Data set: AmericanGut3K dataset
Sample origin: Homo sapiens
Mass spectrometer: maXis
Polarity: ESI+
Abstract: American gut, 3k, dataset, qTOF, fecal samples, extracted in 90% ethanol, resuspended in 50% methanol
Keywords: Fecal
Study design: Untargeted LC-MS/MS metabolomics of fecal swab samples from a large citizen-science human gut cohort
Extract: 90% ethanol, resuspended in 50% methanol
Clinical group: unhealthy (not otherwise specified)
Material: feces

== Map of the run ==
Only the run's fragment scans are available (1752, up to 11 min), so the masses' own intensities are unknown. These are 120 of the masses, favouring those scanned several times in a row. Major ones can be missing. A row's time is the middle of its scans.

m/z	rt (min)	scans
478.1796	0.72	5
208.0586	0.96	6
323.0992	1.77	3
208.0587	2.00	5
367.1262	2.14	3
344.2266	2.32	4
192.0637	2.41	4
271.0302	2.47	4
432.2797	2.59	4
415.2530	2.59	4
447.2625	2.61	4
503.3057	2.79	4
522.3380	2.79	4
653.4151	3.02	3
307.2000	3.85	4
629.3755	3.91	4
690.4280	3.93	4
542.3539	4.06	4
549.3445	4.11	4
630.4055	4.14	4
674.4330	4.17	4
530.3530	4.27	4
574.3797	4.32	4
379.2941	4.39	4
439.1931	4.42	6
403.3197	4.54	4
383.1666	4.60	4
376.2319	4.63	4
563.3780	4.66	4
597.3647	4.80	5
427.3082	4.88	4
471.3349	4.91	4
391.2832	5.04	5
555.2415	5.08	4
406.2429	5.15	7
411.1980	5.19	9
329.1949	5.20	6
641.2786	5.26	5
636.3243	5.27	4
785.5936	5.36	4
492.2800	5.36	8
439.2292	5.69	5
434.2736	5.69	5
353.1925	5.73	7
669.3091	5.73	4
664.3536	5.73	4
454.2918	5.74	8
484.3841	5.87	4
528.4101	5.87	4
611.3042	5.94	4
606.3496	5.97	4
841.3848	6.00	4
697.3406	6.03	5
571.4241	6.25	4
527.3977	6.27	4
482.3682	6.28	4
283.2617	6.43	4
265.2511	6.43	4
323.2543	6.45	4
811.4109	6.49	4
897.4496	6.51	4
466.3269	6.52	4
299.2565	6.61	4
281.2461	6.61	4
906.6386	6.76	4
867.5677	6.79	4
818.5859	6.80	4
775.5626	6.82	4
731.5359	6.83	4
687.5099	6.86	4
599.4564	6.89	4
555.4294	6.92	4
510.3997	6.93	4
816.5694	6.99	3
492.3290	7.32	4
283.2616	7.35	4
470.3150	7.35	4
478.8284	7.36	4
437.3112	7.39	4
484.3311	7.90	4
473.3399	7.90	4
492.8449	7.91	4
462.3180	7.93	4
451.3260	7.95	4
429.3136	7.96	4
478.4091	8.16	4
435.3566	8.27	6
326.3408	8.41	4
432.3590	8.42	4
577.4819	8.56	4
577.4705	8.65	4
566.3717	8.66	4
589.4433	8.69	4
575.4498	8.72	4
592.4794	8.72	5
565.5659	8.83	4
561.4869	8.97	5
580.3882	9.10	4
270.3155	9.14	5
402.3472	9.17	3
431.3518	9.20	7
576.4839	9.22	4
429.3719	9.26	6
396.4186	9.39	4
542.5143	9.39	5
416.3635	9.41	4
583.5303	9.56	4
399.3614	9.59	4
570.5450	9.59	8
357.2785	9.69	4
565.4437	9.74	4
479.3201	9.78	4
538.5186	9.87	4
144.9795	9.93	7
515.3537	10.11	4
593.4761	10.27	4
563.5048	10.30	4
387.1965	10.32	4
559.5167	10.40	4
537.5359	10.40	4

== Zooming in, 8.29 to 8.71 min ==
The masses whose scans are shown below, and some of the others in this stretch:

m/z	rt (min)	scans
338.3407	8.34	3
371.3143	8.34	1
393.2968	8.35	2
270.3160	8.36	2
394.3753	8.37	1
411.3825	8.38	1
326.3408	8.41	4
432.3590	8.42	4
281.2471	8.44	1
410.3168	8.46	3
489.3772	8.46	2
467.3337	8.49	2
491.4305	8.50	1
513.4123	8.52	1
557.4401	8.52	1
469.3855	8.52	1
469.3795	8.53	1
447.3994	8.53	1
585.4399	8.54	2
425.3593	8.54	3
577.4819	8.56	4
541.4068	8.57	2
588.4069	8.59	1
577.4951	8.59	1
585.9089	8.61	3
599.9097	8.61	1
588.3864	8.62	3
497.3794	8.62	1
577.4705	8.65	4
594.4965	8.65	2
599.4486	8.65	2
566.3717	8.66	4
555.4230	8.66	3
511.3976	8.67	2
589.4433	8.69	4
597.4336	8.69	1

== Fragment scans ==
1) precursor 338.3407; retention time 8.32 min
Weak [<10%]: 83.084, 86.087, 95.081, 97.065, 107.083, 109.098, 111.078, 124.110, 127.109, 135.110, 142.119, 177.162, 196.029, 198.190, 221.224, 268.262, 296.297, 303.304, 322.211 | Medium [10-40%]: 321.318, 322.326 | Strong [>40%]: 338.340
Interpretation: Precursor loses H2O + NH3 to 303.304. Assigned product ions: 303.304 C22H39+, 268.262 C17H34NO+, 97.065 C6H9O+. The ion is C22H44NO+.

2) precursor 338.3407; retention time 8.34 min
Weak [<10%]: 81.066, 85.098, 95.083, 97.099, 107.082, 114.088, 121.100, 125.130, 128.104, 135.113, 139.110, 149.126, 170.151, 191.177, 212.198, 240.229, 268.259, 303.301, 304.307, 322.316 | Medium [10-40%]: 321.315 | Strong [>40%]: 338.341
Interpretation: Precursor loses NH3 to 321.315. Assigned product ions: 321.315 C22H41O+, 121.100 C9H13+. The ion is C22H44NO+.

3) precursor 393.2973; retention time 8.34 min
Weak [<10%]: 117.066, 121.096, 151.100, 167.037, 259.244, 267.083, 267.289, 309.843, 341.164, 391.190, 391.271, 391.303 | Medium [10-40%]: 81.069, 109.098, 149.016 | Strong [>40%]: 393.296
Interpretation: Ion formula probably C22H42NaO4+.

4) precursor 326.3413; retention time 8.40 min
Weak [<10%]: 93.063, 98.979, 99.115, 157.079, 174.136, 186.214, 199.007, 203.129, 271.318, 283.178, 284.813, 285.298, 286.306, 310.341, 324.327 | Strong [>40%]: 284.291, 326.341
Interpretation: Ion formula probably C21H44NO+.

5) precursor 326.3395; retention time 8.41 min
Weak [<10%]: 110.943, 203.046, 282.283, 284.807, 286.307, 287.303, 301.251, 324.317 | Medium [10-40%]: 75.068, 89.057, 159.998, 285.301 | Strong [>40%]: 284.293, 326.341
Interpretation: Precursor loses C3H6 to 284.293. The ion is C21H44NO+. This scan alone may not settle the call. Confidence 0.95.
Chance of each structure for C21H43NO [M+H]+: 14% N-propyloctadecanamide, CCCCCCCCCCCCCCCCCC(=O)NCCC; 86% other

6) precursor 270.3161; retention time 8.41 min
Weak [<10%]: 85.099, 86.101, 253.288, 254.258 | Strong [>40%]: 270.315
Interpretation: Precursor loses NH3 to 253.288. The ion is C18H40N+.

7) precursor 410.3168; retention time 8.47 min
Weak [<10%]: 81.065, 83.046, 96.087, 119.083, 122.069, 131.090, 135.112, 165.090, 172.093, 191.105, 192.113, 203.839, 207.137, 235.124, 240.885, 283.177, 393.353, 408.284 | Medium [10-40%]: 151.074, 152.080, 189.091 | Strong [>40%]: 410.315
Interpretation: Low-mass fragments fit 135.112 C5H15N2O2+.

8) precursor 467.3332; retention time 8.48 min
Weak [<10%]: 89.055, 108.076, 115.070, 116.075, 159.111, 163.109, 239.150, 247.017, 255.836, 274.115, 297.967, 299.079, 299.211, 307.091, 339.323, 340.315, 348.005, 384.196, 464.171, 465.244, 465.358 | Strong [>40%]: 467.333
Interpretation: Ion formula probably C27H47O6+. This scan alone may not settle the call.

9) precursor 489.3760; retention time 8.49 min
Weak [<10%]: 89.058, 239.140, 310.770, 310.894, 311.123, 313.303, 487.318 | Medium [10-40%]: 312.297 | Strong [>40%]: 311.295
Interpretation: The ion is C27H53O7+. This scan alone may not settle the call. Confidence 0.96.

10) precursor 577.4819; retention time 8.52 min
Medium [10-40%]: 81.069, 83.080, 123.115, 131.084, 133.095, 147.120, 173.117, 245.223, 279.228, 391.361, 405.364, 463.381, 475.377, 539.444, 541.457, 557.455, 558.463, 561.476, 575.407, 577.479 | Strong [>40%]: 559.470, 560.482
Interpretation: Precursor loses H2O to 559.470. Peaks explained: 559.470 C36H63O4+, 475.377 C30H51O4+, 173.117 C9H17O3+. The ion is C36H65O5+.

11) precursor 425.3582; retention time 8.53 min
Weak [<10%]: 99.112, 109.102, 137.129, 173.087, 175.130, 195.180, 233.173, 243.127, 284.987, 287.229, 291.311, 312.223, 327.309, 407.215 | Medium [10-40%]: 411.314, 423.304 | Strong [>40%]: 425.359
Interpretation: Ion formula probably C24H50NaO4+. Another ion of the same compound would help confirm this.

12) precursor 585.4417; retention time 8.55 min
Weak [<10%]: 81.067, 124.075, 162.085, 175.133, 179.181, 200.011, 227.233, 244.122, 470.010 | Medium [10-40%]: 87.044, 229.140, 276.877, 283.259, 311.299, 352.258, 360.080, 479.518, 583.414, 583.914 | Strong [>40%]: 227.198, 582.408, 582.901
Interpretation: Low-mass fragments fit 87.044 C4H7O2+.

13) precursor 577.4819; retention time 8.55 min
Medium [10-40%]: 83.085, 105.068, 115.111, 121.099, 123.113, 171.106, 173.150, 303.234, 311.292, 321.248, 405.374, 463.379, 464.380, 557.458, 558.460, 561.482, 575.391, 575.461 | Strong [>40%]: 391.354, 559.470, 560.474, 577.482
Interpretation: Precursor loses H2O to 559.470. The ion is C36H65O5+. This scan alone may not settle the call.

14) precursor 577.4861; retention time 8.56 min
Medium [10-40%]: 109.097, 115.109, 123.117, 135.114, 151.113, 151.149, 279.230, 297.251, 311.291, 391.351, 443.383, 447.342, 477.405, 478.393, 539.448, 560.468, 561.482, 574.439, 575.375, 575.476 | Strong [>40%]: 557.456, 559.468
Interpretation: Ion formula probably C36H65O5+. This scan alone may not settle the call.

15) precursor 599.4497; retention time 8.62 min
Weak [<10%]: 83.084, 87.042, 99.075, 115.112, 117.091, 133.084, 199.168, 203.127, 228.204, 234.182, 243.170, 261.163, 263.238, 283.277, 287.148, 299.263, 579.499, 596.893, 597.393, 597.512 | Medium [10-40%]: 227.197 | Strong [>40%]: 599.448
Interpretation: Ion formula probably C32H64NaO8+. This scan alone may not settle the call.

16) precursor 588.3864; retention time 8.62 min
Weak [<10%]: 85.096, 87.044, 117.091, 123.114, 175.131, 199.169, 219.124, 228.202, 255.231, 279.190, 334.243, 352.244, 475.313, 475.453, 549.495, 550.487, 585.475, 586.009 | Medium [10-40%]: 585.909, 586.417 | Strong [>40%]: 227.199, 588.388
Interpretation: Low-mass fragments fit 117.091 C6H13O2+, 87.044 C4H7O2+.

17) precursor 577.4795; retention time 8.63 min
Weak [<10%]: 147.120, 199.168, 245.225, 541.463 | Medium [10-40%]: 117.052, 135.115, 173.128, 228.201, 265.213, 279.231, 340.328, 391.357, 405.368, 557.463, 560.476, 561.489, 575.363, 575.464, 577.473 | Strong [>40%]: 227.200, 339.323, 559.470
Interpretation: Precursor loses H2O to 559.470. Ion formula probably C36H65O5+. This scan alone may not settle the call. Confidence 0.79.

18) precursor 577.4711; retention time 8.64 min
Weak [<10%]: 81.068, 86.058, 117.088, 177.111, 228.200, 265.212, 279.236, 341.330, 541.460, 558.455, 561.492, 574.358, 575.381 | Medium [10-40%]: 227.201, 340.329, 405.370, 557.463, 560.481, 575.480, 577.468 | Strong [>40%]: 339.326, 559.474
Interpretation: Ion formula probably C32H65O8+. This scan alone may not settle the call. Confidence 0.76.

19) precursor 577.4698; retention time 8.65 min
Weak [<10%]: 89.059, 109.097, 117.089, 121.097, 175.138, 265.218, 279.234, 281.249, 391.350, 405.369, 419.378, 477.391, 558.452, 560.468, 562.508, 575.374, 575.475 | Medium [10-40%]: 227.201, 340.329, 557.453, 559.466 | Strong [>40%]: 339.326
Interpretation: Ion formula probably C32H65O8+. This scan alone may not settle the call. Confidence 0.74.

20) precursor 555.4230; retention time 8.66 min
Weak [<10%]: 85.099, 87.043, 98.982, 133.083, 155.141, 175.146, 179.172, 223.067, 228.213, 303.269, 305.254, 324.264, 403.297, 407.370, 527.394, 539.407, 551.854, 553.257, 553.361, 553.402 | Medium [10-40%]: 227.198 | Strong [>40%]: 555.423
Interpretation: The ion is C30H60NaO7+. This scan alone may not settle the call.

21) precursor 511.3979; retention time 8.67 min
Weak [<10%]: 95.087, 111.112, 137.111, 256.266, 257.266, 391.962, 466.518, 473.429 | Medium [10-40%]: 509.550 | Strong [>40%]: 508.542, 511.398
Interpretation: Ion formula probably C28H56NaO6+. This scan alone may not settle the call.

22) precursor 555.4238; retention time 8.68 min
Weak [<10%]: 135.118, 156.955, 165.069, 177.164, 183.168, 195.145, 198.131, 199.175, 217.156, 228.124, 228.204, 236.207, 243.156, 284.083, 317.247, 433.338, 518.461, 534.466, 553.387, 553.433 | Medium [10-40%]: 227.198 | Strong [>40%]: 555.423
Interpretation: The ion is C30H60NaO7+. This scan alone may not settle the call.

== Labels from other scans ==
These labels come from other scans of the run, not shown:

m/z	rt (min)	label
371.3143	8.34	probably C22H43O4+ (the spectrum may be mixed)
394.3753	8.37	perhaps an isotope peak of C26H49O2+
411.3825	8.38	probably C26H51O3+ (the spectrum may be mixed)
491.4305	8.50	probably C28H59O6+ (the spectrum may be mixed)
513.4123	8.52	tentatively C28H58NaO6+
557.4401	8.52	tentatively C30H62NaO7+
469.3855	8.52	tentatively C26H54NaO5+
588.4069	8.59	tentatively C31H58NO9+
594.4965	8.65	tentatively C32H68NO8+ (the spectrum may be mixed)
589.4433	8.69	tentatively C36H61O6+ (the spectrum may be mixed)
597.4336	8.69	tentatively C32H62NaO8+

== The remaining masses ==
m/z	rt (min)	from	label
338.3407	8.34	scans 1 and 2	probably C22H44NO+
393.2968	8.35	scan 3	tentatively C22H42NaO4+
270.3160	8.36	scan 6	probably C18H40N+
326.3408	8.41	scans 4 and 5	tentatively C21H44NO+
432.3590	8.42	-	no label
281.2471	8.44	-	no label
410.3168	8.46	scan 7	no label
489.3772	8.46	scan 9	probably C27H53O7+
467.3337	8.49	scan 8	tentatively C27H47O6+
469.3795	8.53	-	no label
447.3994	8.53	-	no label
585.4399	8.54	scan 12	no label
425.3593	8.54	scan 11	tentatively C24H50NaO4+
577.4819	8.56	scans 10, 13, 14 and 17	probably C36H65O5+
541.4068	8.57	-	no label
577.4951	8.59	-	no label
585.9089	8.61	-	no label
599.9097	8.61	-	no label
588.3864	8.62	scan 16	no label
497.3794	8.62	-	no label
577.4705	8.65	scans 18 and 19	tentatively C32H65O8+
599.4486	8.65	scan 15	tentatively C32H64NaO8+
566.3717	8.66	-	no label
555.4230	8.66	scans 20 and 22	probably C30H60NaO7+
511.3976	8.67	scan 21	tentatively C28H56NaO6+